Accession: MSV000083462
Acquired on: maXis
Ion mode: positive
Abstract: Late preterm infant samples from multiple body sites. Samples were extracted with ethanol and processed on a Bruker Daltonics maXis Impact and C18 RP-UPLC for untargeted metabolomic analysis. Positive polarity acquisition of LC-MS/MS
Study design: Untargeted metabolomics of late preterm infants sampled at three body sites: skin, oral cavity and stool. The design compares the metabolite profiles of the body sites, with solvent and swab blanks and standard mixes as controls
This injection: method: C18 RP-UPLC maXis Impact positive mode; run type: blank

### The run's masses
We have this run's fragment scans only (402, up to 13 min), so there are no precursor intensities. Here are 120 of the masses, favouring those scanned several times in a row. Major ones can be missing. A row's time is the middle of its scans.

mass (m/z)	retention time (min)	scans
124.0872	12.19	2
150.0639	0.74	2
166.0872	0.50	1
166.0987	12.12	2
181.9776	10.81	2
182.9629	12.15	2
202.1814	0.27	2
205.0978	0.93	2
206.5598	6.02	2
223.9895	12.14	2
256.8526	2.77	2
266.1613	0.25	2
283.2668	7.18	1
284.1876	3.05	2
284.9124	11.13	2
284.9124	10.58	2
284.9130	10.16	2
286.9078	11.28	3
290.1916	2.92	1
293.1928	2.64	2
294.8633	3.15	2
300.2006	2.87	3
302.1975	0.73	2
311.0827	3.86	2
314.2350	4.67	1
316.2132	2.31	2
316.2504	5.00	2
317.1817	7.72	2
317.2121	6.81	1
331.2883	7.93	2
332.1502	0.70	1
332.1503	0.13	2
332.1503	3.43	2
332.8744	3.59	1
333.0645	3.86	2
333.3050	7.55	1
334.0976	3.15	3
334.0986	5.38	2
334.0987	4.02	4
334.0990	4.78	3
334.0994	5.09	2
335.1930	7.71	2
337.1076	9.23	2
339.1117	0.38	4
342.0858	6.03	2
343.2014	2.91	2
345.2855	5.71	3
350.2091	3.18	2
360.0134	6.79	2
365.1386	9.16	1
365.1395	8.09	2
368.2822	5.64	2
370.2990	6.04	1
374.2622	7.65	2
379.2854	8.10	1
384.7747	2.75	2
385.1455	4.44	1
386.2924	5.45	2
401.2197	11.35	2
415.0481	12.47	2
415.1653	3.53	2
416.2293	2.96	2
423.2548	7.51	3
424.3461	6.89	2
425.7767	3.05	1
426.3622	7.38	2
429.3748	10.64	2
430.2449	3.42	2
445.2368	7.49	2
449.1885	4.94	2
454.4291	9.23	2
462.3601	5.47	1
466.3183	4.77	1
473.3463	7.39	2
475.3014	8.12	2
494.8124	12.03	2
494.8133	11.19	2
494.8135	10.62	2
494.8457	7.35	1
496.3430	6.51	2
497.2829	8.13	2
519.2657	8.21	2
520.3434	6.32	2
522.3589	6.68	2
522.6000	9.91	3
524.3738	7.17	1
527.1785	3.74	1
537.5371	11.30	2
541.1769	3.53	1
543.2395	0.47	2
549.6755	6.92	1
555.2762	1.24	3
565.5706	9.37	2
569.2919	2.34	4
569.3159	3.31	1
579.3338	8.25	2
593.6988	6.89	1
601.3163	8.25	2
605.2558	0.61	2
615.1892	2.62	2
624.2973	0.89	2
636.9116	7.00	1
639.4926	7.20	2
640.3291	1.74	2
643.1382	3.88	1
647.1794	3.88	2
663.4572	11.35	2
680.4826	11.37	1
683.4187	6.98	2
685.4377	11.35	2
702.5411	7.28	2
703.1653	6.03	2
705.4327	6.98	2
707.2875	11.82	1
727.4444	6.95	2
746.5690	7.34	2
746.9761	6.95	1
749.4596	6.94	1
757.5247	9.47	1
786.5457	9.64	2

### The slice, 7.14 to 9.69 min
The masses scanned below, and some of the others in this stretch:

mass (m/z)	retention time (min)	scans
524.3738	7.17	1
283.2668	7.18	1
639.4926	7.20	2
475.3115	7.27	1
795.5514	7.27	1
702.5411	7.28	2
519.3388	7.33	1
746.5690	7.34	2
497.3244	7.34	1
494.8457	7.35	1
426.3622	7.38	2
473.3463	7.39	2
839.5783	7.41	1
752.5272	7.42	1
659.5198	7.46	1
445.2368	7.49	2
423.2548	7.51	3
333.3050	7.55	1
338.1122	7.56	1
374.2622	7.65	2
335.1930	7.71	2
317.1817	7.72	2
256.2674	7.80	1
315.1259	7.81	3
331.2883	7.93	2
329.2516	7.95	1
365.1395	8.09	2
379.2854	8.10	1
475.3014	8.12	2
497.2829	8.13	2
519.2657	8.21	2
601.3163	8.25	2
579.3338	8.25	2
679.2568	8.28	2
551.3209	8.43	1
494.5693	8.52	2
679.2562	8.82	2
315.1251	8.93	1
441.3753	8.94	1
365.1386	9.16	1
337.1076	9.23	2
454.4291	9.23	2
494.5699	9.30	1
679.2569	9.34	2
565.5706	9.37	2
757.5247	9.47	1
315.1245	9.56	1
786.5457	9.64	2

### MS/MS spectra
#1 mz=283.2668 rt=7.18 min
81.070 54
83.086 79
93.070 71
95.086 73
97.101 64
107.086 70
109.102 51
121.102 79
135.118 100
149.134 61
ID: Likely formula C18H34O2 ([M+H]+, ion C18H35O2+). Estimated probability 0.86.
Peaks:
- 81.070 C6H9+
- 83.086 C6H11+
- 93.070 C7H9+
- 95.086 C7H11+
- 97.101 C7H13+
- 107.086 C8H11+
- 109.102 C8H13+
- 121.102 C9H13+
- 135.118 C10H15+
- 149.134 C11H17+

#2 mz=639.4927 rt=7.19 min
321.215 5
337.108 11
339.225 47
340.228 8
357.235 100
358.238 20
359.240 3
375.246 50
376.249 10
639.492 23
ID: Best ion formula, uncertain: C36H67N2O7+. This spectrum alone may not be enough to confirm it.

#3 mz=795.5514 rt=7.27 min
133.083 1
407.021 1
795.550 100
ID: Best ion formula, uncertain: C39H80NaO14+. This ion alone may not settle the call.

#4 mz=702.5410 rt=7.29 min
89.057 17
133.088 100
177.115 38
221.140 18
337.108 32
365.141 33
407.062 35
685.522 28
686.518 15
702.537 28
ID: Best ion formula, uncertain: C35H76NO12+.

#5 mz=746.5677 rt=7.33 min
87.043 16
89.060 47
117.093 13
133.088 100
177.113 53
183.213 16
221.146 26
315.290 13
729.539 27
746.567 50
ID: Likely formula C37H76O13 ([M+NH4]+, ion C37H80NO13+). This scan alone may not settle the call. Estimated probability 0.75.
Peaks:
- 87.043 C4H7O2+
- 89.060 C4H9O2+
- 117.093 C6H13O2+
- 133.088 C6H13O3+
- 177.113 C8H17O4+
- 183.213 C13H27+
- 315.290 C19H39O3+
- 729.539 C37H77O13+ (NH3 lost)
- 746.567 C37H80NO13+ precursor
Chance of each structure for C37H76O13 [M+NH4]+:
- CCCCCCCCCCCCCOCCOCCOCCOCCOCCOCCOCCOCCOCCOCCOCCOCCO (32%)
- not listed (68%)

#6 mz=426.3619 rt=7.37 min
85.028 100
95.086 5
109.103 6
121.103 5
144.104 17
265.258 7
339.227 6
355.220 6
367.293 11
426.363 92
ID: The ion is C25H48NO4+. Estimated probability 0.97. Likely class: Fatty Acyls. This scan alone may not settle the call.
Peaks:
- 85.028 C4H5O2+
- 95.086 C7H11+
- 109.103 C8H13+
- 121.103 C9H13+
- 144.104 C7H14NO2+
- 426.363 C25H48NO4+ precursor

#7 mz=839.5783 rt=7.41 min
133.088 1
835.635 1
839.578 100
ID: Best ion formula, uncertain: C41H84NaO15+. This scan alone may not settle the call. Estimated probability 0.70.
Peaks:
- 133.088 C6H13O3+
- 839.578 C41H84NaO15+ precursor
Chance of each structure for C41H84O15 [M+Na]+:
- CCCCCCCCCCCCCOCCOCCOCCOCCOCCOCCOCCOCCOCCOCCOCCOCCOCCOCCO (29%)
- CC(C)CCCCCCCCCCOCCOCCOCCOCCOCCOCCOCCOCCOCCOCCOCCOCCOCCOCCO (3%)
- not listed (68%)

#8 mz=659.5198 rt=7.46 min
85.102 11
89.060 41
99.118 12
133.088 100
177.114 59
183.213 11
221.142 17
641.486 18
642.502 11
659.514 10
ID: Best ion formula, uncertain: C33H72NO11+. The selected precursor is its M+1 isotope peak. Estimated probability 0.51.

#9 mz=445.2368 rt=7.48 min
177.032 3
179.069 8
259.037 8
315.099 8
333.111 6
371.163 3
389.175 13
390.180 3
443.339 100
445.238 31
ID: Best ion formula, uncertain: C20H39NaO7P+. Much of the strong signal is not assigned to this ion.

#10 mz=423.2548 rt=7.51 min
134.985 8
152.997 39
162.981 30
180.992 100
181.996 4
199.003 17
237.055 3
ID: Tentatively dibutyl 2-dibutoxyphosphorylbutanedioate, CCCCOC(=O)CC(C(=O)OCCCC)P(=O)(OCCCC)OCCCC (C20H39O7P, [M+H]+). This scan alone may not settle the call. Estimated probability 0.56.
Peaks:
- 134.985 C3H4O4P+
- 152.997 C3H6O5P+
- 162.981 C4H4O5P+
- 180.992 C4H6O6P+
Chance of each structure for C20H39O7P [M+H]+:
- dibutyl 2-dibutoxyphosphorylbutanedioate, CCCCOC(=O)CC(C(=O)OCCCC)P(=O)(OCCCC)OCCCC (56%)
- not listed (44%)

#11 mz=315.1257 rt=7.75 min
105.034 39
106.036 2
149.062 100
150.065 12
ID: Likely Diethylene glycol dibenzoate, O=C(OCCOCCOC(=O)c1ccccc1)c1ccccc1 or a close isomer (C18H18O5, [M+H]+). Estimated probability 0.89.
Peaks:
- 105.034 C7H5O+
- 149.062 C9H9O2+
Chance of each structure for C18H18O5 [M+H]+:
- Diethylene glycol dibenzoate, O=C(OCCOCCOC(=O)c1ccccc1)c1ccccc1 (45%)
- not listed (55%)

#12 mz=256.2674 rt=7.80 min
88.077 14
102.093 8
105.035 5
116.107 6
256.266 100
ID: Tentatively Palmitamide, CCCCCCCCCCCCCCCC(N)=O or a related isomer (C16H33NO, [M+H]+). Estimated probability 0.66.
Peaks:
- 88.077 C4H10NO+
- 102.093 C5H12NO+
- 116.107 C6H14NO+
- 256.266 C16H34NO+ precursor
Chance of each structure for C16H33NO [M+H]+:
- Palmitamide, CCCCCCCCCCCCCCCC(N)=O (48%)
- N-methylpentadecanamide, CCCCCCCCCCCCCCC(=O)NC (5%)
- not listed (47%)

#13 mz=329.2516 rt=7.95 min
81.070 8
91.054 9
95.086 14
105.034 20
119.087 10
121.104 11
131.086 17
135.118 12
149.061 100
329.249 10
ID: Likely formula C22H32O2 ([M+H]+, ion C22H33O2+). This scan alone may not settle the call. Estimated probability 0.81.
Peaks:
- 81.070 C6H9+
- 91.054 C7H7+
- 95.086 C7H11+
- 105.034 C7H5O+
- 119.087 C9H11+
- 131.086 C10H11+
- 135.118 C10H15+
- 149.061 C9H9O2+
- 329.249 C22H33O2+ precursor

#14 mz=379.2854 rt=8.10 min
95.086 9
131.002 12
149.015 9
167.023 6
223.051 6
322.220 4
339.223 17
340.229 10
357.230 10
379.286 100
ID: Best ion formula, uncertain: C23H39O4+. This scan alone may not settle the call.

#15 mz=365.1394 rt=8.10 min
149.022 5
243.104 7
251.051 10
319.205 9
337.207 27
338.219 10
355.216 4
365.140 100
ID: Best ion formula, uncertain: C20H22NaO5+. This scan alone may not settle the call.

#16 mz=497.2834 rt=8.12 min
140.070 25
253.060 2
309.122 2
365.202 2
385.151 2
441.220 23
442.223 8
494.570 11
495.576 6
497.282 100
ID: Likely formula C24H40N4O5S ([M+H]+, ion C24H41N4O5S+). This scan alone may not settle the call. Estimated probability 0.72.
Peaks:
- 385.151 C16H25N4O5S+
- 441.220 C20H33N4O5S+ (C4H8 lost)
- 497.282 C24H41N4O5S+ precursor
Chance of each structure for C24H40N4O5S [M+H]+:
- Cc1c(C)c(S(=O)(=O)NC(N)=NCCCC(N)C(=O)OC(C)(C)C)c(C)c2c1OC(C)(C)CC2 (35%)
- Cc1c(C)c(S(=O)(=O)NC(N)=NCCCCNC(=O)OC(C)(C)C)c(C)c2c1OC(C)(C)CC2 (4%)
- not listed (61%)

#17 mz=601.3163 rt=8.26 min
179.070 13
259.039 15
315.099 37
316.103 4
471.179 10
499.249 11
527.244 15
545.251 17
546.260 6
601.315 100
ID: Likely formula C28H51O10P ([M+Na]+, ion C28H51NaO10P+). This scan alone may not settle the call. Estimated probability 0.77.
Peaks:
- 471.179 C20H33NaO9P+
- 527.244 C24H41NaO9P+ (C4H10O lost)
- 545.251 C24H43NaO10P+ (C4H8 lost)
- 601.315 C28H51NaO10P+ precursor

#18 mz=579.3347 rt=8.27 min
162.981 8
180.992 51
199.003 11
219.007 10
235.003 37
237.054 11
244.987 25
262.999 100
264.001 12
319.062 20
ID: Appears at about the same time as scan 17, and the two masses fit one molecule, C28H51O10P, as [M+Na]+ there and [M+H]+ here. That would make the ion C28H52O10P+.

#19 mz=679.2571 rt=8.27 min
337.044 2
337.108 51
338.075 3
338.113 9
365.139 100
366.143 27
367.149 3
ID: Ranked ion formulas (unconfirmed): C33H43O15+, score 0.28.

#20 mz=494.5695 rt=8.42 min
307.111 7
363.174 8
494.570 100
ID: Best ion formula, uncertain: C34H72N+. This scan alone may not settle the call.

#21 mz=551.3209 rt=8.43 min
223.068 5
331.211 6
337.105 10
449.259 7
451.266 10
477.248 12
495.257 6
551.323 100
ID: Likely formula C28H48O9 ([M+Na]+, ion C28H48NaO9+). This ion alone may not settle the call. Estimated probability 0.75.
Peaks:
- 449.259 C25H37O7+
- 477.248 C24H38NaO8+ (C4H10O lost)
- 495.257 C24H40NaO9+ (C4H8 lost)
- 551.323 C28H48NaO9+ precursor

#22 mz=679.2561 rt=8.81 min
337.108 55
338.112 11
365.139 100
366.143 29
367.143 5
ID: Ranked ion formulas (unconfirmed): C33H43O15+, score 0.22; C31H44NaO15+, score 0.10; C40H39O10+, score 0.10.

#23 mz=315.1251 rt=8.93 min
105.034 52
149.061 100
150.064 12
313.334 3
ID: Likely Diethylene glycol dibenzoate, O=C(OCCOCCOC(=O)c1ccccc1)c1ccccc1 or a close isomer (C18H18O5, [M+H]+). Estimated probability 0.89.
Peaks:
- 105.034 C7H5O+
- 149.061 C9H9O2+
Chance of each structure for C18H18O5 [M+H]+:
- Diethylene glycol dibenzoate, O=C(OCCOCCOC(=O)c1ccccc1)c1ccccc1 (45%)
- not listed (55%)

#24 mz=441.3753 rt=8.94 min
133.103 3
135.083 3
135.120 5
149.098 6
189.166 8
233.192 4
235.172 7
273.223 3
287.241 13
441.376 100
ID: Tentatively 11-oxo-alpha-amyrin, CC1CCC2(C)CCC3(C)C(=CC(=O)C4C5(C)CCC(O)C(C)(C)C5CCC43C)C2C1C (C30H48O2, [M+H]+). Estimated probability 0.69.
Peaks:
- 133.103 C10H13+
- 149.098 C10H13O+
- 189.166 C14H21+
- 233.192 C16H25O+
- 235.172 C15H23O2+
- 273.223 C19H29O+
- 287.241 C20H31O+
- 441.376 C30H49O2+ precursor
Chance of each structure for C30H48O2 [M+H]+:
- 11-oxo-alpha-amyrin, CC1CCC2(C)CCC3(C)C(=CC(=O)C4C5(C)CCC(O)C(C)(C)C5CCC43C)C2C1C (69%)
- 11-oxo-beta-amyrin, CC1(C)CCC2(C)CCC3(C)C(=CC(=O)C4C5(C)CCC(O)C(C)(C)C5CCC43C)C2C1 (16%)
- not listed (15%)

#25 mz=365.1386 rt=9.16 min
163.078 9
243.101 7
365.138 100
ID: Best ion formula, uncertain: C20H22NaO5+. This scan alone may not settle the call.

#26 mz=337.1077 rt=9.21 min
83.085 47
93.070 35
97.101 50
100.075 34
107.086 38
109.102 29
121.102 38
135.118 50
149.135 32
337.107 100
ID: Best ion formula, uncertain: C18H18NaO5+. This scan alone may not settle the call. Estimated probability 0.82.
Peaks:
- 83.085 C6H11+
- 93.070 C7H9+
- 97.101 C7H13+
- 107.086 C8H11+
- 109.102 C8H13+
- 121.102 C9H13+
- 135.118 C10H15+
- 337.107 C18H18NaO5+ precursor

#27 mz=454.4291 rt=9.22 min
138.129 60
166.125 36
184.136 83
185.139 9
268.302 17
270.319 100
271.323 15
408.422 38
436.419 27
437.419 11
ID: Tentatively 10-(octadecylamino)-10-oxodecanoic acid, CCCCCCCCCCCCCCCCCCNC(=O)CCCCCCCCC(=O)O or a related isomer (C28H55NO3, [M+H]+). Estimated probability 0.69.
Peaks:
- 138.129 C9H16N+
- 166.125 C10H16NO+
- 184.136 C10H18NO2+
- 268.302 C18H38N+
- 270.319 C18H40N+
- 408.422 C27H54NO+ (CH2O2 lost)
- 436.419 C28H54NO2+ (H2O lost)

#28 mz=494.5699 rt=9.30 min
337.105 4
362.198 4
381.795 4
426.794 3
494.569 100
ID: The ion is C34H72N+. This scan alone may not settle the call.

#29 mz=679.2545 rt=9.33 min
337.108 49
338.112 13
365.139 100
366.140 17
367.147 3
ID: Ranked ion formulas (unconfirmed): C40H39O10+, score 0.16.

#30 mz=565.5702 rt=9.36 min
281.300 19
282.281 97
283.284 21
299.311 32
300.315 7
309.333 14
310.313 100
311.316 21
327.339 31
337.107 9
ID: Tentatively N-[2-(hexadecanoylamino)ethyl]octadecanamide, CCCCCCCCCCCCCCCCCC(=O)NCCNC(=O)CCCCCCCCCCCCCCC or a related isomer (C36H72N2O2, [M+H]+). This scan alone may not settle the call. Estimated probability 0.67.
Peaks:
- 282.281 C18H36NO+
- 310.313 C20H40NO+
- 327.339 C20H43N2O+

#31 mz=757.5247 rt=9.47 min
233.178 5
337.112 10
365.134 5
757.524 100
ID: Best ion formula, uncertain: C42H75N2NaO6P+. This ion alone may not settle the call. Estimated probability 0.89.

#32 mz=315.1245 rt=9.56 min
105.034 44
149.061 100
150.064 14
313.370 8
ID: Likely Diethylene glycol dibenzoate, O=C(OCCOCCOC(=O)c1ccccc1)c1ccccc1 or a close isomer (C18H18O5, [M+H]+). Estimated probability 0.89.
Peaks:
- 105.034 C7H5O+
- 149.061 C9H9O2+
Chance of each structure for C18H18O5 [M+H]+:
- Diethylene glycol dibenzoate, O=C(OCCOCCOC(=O)c1ccccc1)c1ccccc1 (45%)
- not listed (55%)

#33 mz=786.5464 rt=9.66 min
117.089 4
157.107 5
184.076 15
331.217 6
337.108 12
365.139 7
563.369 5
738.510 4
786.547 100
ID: Best ion formula, uncertain: C44H78NNaO7P+. This ion alone may not settle the call.

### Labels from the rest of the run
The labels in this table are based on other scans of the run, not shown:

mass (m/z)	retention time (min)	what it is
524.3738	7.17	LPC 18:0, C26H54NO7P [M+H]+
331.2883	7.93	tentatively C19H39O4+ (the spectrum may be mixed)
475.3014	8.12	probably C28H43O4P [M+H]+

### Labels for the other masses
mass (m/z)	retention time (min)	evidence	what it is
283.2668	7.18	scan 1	probably C18H34O2 [M+H]+
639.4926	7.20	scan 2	tentatively C36H67N2O7+
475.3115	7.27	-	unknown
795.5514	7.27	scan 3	tentatively C39H80NaO14+
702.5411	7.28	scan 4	tentatively C35H76NO12+
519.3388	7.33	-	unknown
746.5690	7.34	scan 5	probably C37H76O13 [M+NH4]+
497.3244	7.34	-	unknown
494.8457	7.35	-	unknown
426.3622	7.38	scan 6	probably C25H48NO4+
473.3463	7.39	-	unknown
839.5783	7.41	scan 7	tentatively C41H84NaO15+
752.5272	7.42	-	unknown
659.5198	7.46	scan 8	perhaps an isotope peak of C33H72NO11+
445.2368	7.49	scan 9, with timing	probably [M+Na]+ of the molecule that gives 423.2548 (tentatively dibutyl 2-dibutoxyphosphorylbutanedioate), usually a lab contaminant
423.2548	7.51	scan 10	tentatively dibutyl 2-dibutoxyphosphorylbutanedioate, C20H39O7P [M+H]+, usually a lab contaminant
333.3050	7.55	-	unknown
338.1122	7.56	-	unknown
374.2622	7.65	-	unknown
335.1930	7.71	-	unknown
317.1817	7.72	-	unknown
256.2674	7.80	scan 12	tentatively Palmitamide or an isomer, C16H33NO [M+H]+, usually a lab contaminant
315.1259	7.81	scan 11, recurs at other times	likely Diethylene glycol dibenzoate or an isomer, C18H18O5 [M+H]+, usually a lab contaminant (perhaps background, or a peak's tail)
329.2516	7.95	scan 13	probably C22H32O2 [M+H]+
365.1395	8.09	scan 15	tentatively C20H22NaO5+
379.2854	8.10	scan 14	tentatively C23H39O4+
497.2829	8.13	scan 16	probably C24H40N4O5S [M+H]+
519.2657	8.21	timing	probably [M+Na]+ of the molecule that gives 497.2829 (C24H40N4O5S)
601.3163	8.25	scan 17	probably C28H51O10P [M+Na]+
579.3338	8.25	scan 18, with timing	probably [M+H]+ of the molecule that gives 601.3163 (C28H51O10P)
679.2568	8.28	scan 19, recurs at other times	unknown (perhaps background, or a peak's tail)
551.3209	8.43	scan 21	probably C28H48O9 [M+Na]+
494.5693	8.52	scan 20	tentatively C34H72N+
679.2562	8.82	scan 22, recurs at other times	unknown (perhaps background, or a peak's tail)
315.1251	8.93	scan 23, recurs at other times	likely Diethylene glycol dibenzoate or an isomer, C18H18O5 [M+H]+, usually a lab contaminant (perhaps background, or a peak's tail)
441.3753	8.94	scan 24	tentatively 11-oxo-alpha-amyrin, C30H48O2 [M+H]+
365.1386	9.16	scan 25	tentatively C20H22NaO5+
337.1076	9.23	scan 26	tentatively C18H18NaO5+
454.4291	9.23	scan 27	tentatively 10-(octadecylamino)-10-oxodecanoic acid or an isomer, C28H55NO3 [M+H]+, usually a lab contaminant
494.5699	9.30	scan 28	probably C34H72N+
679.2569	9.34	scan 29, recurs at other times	unknown (perhaps background, or a peak's tail)
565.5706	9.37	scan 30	tentatively N-[2-(hexadecanoylamino)ethyl]octadecanamide or an isomer, C36H72N2O2 [M+H]+, usually a lab contaminant
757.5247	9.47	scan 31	tentatively C42H75N2NaO6P+
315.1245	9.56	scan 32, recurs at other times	likely Diethylene glycol dibenzoate or an isomer, C18H18O5 [M+H]+, usually a lab contaminant (perhaps background, or a peak's tail)
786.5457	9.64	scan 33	tentatively C44H78NNaO7P+

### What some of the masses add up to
- At 7.51 min, 2 masses probably come from one molecule, tentatively dibutyl 2-dibutoxyphosphorylbutanedioate (C20H39O7P), usually a lab contaminant: 423.2548 [M+H]+ and 445.2368 [M+Na]+.
- At 8.13 min, 2 masses probably come from one molecule, C24H40N4O5S: 497.2829 [M+H]+ and 519.2657 [M+Na]+.
- At 8.25 min, 2 masses probably come from one molecule, C28H51O10P: 601.3163 [M+Na]+ and 579.3338 [M+H]+.